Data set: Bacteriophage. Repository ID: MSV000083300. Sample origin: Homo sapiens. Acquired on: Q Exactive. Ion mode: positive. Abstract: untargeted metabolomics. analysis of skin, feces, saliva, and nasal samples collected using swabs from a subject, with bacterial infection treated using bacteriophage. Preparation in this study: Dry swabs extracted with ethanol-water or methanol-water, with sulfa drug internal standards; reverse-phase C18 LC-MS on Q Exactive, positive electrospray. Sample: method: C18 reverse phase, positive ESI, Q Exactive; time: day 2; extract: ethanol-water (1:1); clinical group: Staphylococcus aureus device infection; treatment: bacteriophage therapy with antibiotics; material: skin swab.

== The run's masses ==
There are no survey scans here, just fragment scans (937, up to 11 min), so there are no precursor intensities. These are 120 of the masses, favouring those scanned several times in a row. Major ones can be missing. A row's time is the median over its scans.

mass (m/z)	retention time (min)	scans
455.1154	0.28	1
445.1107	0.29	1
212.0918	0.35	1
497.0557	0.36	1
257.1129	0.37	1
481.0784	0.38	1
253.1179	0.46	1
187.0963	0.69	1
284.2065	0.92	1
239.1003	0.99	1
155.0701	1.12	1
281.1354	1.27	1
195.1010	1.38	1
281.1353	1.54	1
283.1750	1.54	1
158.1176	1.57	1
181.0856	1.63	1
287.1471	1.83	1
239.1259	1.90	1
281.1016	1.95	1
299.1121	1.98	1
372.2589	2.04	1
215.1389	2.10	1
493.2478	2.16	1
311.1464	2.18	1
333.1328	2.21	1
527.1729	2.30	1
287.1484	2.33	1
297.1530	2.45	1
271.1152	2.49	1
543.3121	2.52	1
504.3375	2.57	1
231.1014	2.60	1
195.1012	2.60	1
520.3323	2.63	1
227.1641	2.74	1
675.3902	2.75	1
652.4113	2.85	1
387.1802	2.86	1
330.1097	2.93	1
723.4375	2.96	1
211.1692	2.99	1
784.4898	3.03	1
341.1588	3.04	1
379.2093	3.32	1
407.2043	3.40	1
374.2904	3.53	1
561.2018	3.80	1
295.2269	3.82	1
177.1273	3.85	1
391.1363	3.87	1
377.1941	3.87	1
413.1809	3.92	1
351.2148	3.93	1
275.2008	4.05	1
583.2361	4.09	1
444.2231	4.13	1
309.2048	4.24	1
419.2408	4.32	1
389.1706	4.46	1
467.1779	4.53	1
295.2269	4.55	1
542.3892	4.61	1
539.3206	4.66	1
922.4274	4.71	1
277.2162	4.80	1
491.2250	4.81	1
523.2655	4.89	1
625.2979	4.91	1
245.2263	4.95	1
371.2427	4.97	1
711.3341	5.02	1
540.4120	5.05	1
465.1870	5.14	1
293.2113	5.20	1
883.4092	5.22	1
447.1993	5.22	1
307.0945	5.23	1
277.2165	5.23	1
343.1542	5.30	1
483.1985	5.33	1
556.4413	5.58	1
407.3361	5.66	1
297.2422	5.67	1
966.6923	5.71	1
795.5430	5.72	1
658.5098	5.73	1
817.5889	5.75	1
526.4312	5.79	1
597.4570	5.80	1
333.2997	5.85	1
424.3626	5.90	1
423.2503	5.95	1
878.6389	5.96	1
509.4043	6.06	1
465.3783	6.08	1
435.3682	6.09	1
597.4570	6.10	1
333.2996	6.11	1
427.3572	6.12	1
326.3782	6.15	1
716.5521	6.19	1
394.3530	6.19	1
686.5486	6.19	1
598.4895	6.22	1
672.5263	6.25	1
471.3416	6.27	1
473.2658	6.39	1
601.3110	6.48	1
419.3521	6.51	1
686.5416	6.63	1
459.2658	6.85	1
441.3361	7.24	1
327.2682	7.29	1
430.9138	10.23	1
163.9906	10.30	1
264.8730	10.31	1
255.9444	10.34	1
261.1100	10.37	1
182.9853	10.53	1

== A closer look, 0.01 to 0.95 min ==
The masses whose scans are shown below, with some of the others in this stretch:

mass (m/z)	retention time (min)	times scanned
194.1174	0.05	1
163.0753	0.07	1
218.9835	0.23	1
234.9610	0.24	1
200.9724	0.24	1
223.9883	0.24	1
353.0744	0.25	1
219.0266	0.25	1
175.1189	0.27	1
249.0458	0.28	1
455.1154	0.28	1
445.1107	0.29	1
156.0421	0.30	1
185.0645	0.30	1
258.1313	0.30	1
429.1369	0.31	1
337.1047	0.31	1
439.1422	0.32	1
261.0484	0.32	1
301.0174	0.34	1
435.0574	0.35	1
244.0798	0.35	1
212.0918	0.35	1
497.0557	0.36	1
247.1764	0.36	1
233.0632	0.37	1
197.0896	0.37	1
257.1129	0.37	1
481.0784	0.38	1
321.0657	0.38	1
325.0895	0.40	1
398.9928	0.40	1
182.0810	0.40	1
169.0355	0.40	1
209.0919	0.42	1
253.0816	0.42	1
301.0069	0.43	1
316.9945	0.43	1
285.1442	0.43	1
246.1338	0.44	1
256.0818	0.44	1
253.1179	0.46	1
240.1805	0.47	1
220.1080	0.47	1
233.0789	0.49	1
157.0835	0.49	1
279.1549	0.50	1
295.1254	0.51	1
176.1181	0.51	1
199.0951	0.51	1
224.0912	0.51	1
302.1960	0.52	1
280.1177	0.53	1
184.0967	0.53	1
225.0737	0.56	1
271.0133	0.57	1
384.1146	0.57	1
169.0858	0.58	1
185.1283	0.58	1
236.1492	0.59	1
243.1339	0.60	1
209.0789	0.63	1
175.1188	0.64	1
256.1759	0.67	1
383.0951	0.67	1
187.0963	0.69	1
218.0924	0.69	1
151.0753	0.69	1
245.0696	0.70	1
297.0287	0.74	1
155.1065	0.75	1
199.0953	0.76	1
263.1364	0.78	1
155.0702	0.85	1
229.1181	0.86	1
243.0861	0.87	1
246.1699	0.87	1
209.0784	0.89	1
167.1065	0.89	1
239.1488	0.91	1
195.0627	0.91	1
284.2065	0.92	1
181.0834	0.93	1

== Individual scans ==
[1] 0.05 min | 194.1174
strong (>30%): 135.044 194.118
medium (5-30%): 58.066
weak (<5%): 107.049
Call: C11H16NO2+; most likely C11H16NO2 as [M]+. No structure assigned.
Peak formulas, by exact mass:
  58.066 C3H8N+ (loss of C8H8O2)
  107.049 C7H7O+ (loss of C4H9NO)
  135.044 C8H7O2+ (loss of C3H9N)
  194.118 C11H16NO2+ (precursor)
Possible structures for C11H16NO2 [M]+ (probability):
  (4-carboxyphenyl)methyl-trimethylazanium, C[N+](C)(C)Cc1ccc(C(=O)O)cc1 (52%)
  (3-carboxyphenyl)methyl-trimethylazanium, C[N+](C)(C)Cc1cccc(C(=O)O)c1 (6%)
  none of these (42%)

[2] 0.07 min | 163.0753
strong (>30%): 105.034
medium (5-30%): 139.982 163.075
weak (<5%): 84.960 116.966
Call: The ion is C10H11O2+.
Peak formulas, by exact mass:
  105.034 C7H5O+ (loss of C3H6O)
  163.075 C10H11O2+ (precursor)
Possible structures for C10H10O2 [M+H]+ (probability):
  Allyl benzoate, C=CCOC(=O)c1ccccc1 (40%)
  Benzoylacetone, CC(=O)CC(=O)c1ccccc1 (17%)
  none of these (43%)

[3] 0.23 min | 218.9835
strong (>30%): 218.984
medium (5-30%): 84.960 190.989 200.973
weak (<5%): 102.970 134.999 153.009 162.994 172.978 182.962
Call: Likely inorganic or metal-containing ion. This scan alone may not settle the call.

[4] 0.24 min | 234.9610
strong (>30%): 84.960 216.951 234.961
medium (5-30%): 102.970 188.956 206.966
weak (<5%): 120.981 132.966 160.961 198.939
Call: Likely inorganic or metal-containing ion.

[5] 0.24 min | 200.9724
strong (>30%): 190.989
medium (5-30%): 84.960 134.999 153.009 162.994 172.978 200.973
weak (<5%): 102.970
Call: Probably not a sample metabolite as such: calcium adduct ion, CaC8H3NO3+.

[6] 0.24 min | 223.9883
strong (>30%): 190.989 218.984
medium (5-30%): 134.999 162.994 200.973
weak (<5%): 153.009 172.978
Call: Likely metal adduct ion.

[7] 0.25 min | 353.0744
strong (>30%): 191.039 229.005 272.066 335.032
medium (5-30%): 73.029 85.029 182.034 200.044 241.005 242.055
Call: Small ions: 85.029 C4H5O2+, 73.029 C3H5O2+. No formula scored well. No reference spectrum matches.

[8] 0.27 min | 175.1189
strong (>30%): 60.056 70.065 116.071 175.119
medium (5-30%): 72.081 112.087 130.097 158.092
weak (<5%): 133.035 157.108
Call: C6H14N4O2, seen as [M+H]+. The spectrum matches Arginine, N=C(N)NCCCC(N)C(=O)O (MSI level 2).
Peak formulas, by exact mass:
  70.065 C4H8N+ (loss of C2H7N3O2)
  72.081 C4H10N+ (loss of C2H5N3O2)
  112.087 C5H10N3+ (loss of CH5NO2)
  116.071 C5H10NO2+ (loss of CH5N3)
  130.097 C5H12N3O+ (loss of CH3NO)
  157.108 C6H13N4O+ (loss of H2O)
  158.092 C6H12N3O2+ (loss of NH3)
  175.119 C6H15N4O2+ (precursor)

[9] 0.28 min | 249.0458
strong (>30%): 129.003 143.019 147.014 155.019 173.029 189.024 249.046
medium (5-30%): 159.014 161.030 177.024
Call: Precursor loses C2H4O2 to 189.024. No formula scored well. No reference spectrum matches.

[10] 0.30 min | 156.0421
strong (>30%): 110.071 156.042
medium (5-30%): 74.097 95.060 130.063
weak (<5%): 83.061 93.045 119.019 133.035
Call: No formula scored well. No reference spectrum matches.

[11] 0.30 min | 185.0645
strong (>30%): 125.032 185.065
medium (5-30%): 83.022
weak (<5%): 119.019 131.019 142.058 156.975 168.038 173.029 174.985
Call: C4H10N4NaO3+; most likely C4H10N4O3 as [M+Na]+. No structure assigned. This scan alone may not settle the call.
Peak formulas, by exact mass:
  125.032 C3H6N2NaO2+ (loss of CH4N2O)
  142.058 C3H9N3NaO2+ (loss of HNCO)
  168.038 C4H7N3NaO3+ (loss of NH3)
  185.065 C4H10N4NaO3+ (precursor)
Possible structures for C4H10N4O3 [M+Na]+ (probability):
  [1-(carbamoylamino)-2-hydroxyethyl]urea, NC(=O)NC(CO)NC(N)=O (16%)
  CC(O)(NC(N)=O)NC(N)=O (in silico) (3%)
  none of these (81%)

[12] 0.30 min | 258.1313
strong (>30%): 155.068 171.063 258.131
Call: Ion formula probably C10H21NNaO5+.
Peak formulas, by exact mass:
  155.068 C6H12NaO3+ (loss of C4H9NO2)
  171.063 C6H12NaO4+ (loss of C4H9NO)
  258.131 C10H21NNaO5+ (precursor)

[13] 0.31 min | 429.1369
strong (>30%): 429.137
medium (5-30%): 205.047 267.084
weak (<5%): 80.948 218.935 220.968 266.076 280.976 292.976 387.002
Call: [M+Na]+ of C17H26O11; a weak lead is COc1cc(C(O)C(O)CO)cc(OC)c1OC1OC(CO)C(O)C(O)C1O or something close to it. This scan alone may not settle the call.
Peak formulas, by exact mass:
  205.047 C9H10NaO4+
  267.084 C11H16NaO6+ (loss of C6H10O5)
  429.137 C17H26NaO11+ (precursor)

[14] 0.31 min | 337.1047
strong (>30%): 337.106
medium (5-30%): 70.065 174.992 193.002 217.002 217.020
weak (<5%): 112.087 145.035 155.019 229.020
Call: Small ions: 112.087 C5H10N3+, 70.065 C4H8N+. No formula scored well. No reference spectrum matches.

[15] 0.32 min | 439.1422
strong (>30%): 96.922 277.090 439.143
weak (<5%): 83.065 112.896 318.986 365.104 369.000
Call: C15H28NaO13+; most likely C15H28O13 as [M+Na]+. No structure assigned.

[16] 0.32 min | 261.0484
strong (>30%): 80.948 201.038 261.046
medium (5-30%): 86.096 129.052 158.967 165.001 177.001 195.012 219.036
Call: No formula scored well. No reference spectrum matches.

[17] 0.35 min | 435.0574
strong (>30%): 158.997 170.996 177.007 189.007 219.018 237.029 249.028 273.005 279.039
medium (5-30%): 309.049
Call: Likely metal adduct ion.

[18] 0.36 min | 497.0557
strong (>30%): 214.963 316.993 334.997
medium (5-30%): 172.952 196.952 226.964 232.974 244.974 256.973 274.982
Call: Likely inorganic or metal-containing ion.

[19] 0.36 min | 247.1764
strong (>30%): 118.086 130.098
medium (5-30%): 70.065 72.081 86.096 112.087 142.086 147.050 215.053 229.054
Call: Small ions: 142.086 C7H12NO2+, 130.098 C5H12N3O+, 118.086 C5H12NO2+, 112.087 C5H10N3+, 86.096 C5H12N+, 72.081 C4H10N+, 70.065 C4H8N+. Formula candidates: C10H23N4O3+, score 0.19. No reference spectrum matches.

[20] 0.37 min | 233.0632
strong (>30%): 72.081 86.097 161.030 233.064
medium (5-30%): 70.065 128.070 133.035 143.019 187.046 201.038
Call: Precursor loses CH4O to 201.038. Small ions: 128.070 C6H10NO2+, 70.065 C4H8N+. No formula scored well. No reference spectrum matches.

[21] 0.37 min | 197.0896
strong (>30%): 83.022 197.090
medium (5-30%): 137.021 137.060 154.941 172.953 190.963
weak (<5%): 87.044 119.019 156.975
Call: Ion formula probably C7H14N2NaO3+. The call may need more than this one scan.

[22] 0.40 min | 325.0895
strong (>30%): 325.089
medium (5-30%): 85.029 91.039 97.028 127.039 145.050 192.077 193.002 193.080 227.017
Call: Small ions: 145.050 C6H9O4+, 127.039 C6H7O3+, 91.039 C3H7O3+, 85.029 C4H5O2+. No formula scored well. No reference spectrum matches.

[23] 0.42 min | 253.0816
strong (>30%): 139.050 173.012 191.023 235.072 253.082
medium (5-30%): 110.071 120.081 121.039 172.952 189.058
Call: Ion formula probably C11H13N2O5+.
Peak formulas, by exact mass:
  120.081 C8H10N+ (loss of C3H3NO5)
  121.039 C6H5N2O+ (loss of C5H8O4)
  139.050 C6H7N2O2+ (loss of C5H6O3)
  235.072 C11H11N2O4+ (loss of H2O)
  253.082 C11H13N2O5+ (precursor)

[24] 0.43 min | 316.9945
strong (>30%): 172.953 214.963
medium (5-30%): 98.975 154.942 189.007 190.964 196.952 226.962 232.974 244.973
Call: Likely inorganic or metal-containing ion.

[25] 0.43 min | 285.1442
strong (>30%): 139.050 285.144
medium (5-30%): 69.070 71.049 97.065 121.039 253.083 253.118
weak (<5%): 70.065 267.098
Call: Likely Palythene, CC=CNC1=C(OC)C(=NCC(=O)O)CC(O)(CO)C1 (C13H20N2O5, [M+H]+). This scan alone may not settle the call.
Peak formulas, by exact mass:
  69.070 C5H9+
  71.049 C4H7O+
  97.065 C6H9O+ (loss of C7H12N2O4)
  121.039 C6H5N2O+ (loss of C7H16O4)
  139.050 C6H7N2O2+ (loss of C7H14O3)
  253.118 C12H17N2O4+ (loss of CH4O)
  285.144 C13H21N2O5+ (precursor)
Possible structures for C13H20N2O5 [M+H]+ (probability):
  Palythene, CC=CNC1=C(OC)C(=NCC(=O)O)CC(O)(CO)C1 (81%)
  none of these (19%)

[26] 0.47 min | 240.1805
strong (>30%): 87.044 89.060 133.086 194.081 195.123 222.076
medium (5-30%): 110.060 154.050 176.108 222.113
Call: Ion formula probably C10H26NO5+.
Peak formulas, by exact mass:
  87.044 C4H7O2+
  89.060 C4H9O2+
  195.123 C8H19O5+ (loss of C2H7N)
Possible structures for C10H22O5 [M+NH4]+ (probability):
  3,6,9,12-Tetraoxatetradecan-1-ol, CCOCCOCCOCCOCCO (10%)
  none of these (90%)

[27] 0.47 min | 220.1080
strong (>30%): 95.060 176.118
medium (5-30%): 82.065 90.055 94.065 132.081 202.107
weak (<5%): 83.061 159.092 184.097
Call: C11H14N3O2+; most likely C11H13N3O2 as [M+H]+. No structure assigned.
Peak formulas, by exact mass:
  82.065 C5H8N+ (loss of C6H6N2O2)
  90.055 C3H8NO2+ (loss of C8H6N2)
  94.065 C6H8N+ (loss of C5H6N2O2)
  95.060 C5H7N2+ (loss of C6H7NO2)
  132.081 C9H10N+ (loss of C2H4N2O2)
  176.118 C10H14N3+ (loss of CO2)

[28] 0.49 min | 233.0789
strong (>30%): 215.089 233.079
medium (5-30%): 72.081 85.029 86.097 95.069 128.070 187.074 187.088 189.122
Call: Precursor loses CH2O2 to 187.074. Small ions: 128.070 C6H10NO2+, 86.097 C5H12N+, 85.029 C4H5O2+, 72.081 C4H10N+. No formula scored well. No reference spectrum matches.

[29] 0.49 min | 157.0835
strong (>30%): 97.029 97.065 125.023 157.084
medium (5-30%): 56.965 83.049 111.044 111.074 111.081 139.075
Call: Ion formula probably C6H14NaO3+. The call may need more than this one scan.

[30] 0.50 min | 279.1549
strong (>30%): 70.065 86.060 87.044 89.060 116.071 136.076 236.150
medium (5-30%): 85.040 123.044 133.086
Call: Ion formula probably C11H23N2O6+. Class: Carboxylic acids and derivatives.
Peak formulas, by exact mass:
  70.065 C4H8N+
  85.040 C3H5N2O+ (loss of C8H18O5)
  86.060 C4H8NO+ (loss of C7H15NO5)
  87.044 C4H7O2+ (loss of C7H16N2O4)
  89.060 C4H9O2+ (loss of C7H14N2O4)
  116.071 C5H10NO2+ (loss of C6H13NO4)
  123.044 C7H7O2+
  133.086 C6H13O3+ (loss of C5H10N2O3)
  136.076 C8H10NO+
  236.150 C10H22NO5+ (loss of HNCO)

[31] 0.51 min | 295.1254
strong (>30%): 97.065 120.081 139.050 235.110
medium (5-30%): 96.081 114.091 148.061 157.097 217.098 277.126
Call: Small ions: 139.050 C6H7N2O2+, 120.081 C8H10N+, 97.065 C6H9O+, 96.081 C6H10N+. No formula scored well. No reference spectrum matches.

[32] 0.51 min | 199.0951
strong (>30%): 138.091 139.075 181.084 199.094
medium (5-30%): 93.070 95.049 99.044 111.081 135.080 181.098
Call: Precursor loses H2O to 181.084, C2H4O2 to 139.075. Small ions: 138.091 C8H12NO+, 135.080 C9H11O+, 111.081 C7H11O+, 99.044 C5H7O2+, 95.049 C6H7O+, 93.070 C7H9+. No formula scored well. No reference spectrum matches.

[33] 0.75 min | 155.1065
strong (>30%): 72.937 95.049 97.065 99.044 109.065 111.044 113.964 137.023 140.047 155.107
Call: C9H15O2+; most likely C9H14O2 as [M+H]+. No structure assigned.
Peak formulas, by exact mass:
  95.049 C6H7O+ (loss of C3H8O)
  97.065 C6H9O+ (loss of C3H6O)
  99.044 C5H7O2+ (loss of C4H8)
  109.065 C7H9O+ (loss of C2H6O)
  111.044 C6H7O2+ (loss of C3H8)
  155.107 C9H15O2+ (precursor)

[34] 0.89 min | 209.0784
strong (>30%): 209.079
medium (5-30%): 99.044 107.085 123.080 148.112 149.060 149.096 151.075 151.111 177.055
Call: Ion formula probably C9H14NaO4+.

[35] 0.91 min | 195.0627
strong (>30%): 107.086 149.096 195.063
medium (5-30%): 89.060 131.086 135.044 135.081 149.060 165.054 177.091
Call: Ion formula probably C8H12NaO4+. This scan alone may not settle the call.

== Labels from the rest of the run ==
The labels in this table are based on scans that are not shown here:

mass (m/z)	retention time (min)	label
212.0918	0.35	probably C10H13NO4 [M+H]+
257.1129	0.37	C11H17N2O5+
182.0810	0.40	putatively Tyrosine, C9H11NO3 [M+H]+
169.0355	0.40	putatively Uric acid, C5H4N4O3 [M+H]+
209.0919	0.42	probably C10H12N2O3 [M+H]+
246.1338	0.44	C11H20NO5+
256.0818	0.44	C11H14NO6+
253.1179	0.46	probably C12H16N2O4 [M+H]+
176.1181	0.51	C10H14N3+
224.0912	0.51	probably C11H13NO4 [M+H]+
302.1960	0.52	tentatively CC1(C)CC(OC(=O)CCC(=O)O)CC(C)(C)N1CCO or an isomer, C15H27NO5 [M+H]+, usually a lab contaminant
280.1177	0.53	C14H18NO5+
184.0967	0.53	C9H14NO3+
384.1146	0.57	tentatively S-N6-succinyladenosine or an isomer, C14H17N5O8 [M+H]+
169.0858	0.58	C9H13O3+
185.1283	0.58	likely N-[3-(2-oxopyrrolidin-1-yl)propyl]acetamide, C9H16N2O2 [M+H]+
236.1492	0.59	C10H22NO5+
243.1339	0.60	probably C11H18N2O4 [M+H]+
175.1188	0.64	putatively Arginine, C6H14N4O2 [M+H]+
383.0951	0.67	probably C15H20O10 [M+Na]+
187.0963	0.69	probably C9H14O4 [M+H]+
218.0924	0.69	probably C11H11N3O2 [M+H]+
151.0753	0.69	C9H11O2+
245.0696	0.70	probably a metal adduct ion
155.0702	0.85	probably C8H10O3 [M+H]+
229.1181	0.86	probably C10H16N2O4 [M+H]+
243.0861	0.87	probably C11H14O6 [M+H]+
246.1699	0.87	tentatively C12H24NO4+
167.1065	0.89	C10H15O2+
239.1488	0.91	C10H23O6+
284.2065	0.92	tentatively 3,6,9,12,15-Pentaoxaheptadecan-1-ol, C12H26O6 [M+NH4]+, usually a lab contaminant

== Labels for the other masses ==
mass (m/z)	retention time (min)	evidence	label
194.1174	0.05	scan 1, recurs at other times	probably C11H16NO2 [M]+ (perhaps background, or a peak's tail)
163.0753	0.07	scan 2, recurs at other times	C10H11O2+ (perhaps background, or a peak's tail)
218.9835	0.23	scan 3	probably an inorganic or metal-containing ion
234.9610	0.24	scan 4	probably an inorganic or metal-containing ion
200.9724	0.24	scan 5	probably a calcium adduct ion
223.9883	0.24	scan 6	probably a metal adduct ion
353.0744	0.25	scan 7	no label
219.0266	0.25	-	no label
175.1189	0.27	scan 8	putatively Arginine, C6H14N4O2 [M+H]+
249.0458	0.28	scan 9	no label
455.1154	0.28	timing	probably [M+K]+ of the molecule that gives 439.1422 (C15H28O13)
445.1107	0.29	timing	probably [M+K]+ of the molecule that gives 429.1369 (C17H26O11)
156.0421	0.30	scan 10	no label
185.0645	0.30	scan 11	probably C4H10N4O3 [M+Na]+
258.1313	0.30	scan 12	tentatively C10H21NNaO5+
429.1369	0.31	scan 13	tentatively COc1cc(C(O)C(O)CO)cc(OC)c1OC1OC(CO)C(O)C(O)C1O or an isomer, C17H26O11 [M+Na]+
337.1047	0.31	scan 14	no label
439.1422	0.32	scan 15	probably C15H28O13 [M+Na]+
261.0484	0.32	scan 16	no label
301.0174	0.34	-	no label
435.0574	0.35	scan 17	probably a metal adduct ion
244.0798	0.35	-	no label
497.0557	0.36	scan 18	probably an inorganic or metal-containing ion
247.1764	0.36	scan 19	no label
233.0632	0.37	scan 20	no label
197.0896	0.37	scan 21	tentatively C7H14N2NaO3+
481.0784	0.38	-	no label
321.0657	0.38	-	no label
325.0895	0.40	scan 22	no label
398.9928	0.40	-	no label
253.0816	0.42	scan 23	tentatively C11H13N2O5+
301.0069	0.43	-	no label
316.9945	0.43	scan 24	probably an inorganic or metal-containing ion
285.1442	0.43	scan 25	likely Palythene, C13H20N2O5 [M+H]+
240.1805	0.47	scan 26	tentatively C10H26NO5+
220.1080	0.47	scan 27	probably C11H13N3O2 [M+H]+
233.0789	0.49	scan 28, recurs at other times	no label (perhaps background, or a peak's tail)
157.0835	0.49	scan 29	tentatively C6H14NaO3+
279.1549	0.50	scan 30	tentatively C11H23N2O6+
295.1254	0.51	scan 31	no label
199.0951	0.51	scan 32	no label
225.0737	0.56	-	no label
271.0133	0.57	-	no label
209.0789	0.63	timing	probably [M+Na]+ of the molecule that gives 187.0963 (C9H14O4)
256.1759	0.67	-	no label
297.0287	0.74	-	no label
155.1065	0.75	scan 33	probably C9H14O2 [M+H]+
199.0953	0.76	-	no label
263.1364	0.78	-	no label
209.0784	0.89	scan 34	tentatively C9H14NaO4+
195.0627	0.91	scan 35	tentatively C8H12NaO4+
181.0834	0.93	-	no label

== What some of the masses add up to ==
- At 0.31 min, 2 masses probably come from one molecule, tentatively COc1cc(C(O)C(O)CO)cc(OC)c1OC1OC(CO)C(O)C(O)C1O or an isomer (C17H26O11): 429.1369 [M+Na]+ and 445.1107 [M+K]+.
- At 0.32 min, 2 masses probably come from one molecule, C15H28O13: 439.1422 [M+Na]+ and 455.1154 [M+K]+.
- At 0.69 min, 2 masses probably come from one molecule, C9H14O4: 187.0963 [M+H]+ and 209.0789 [M+Na]+.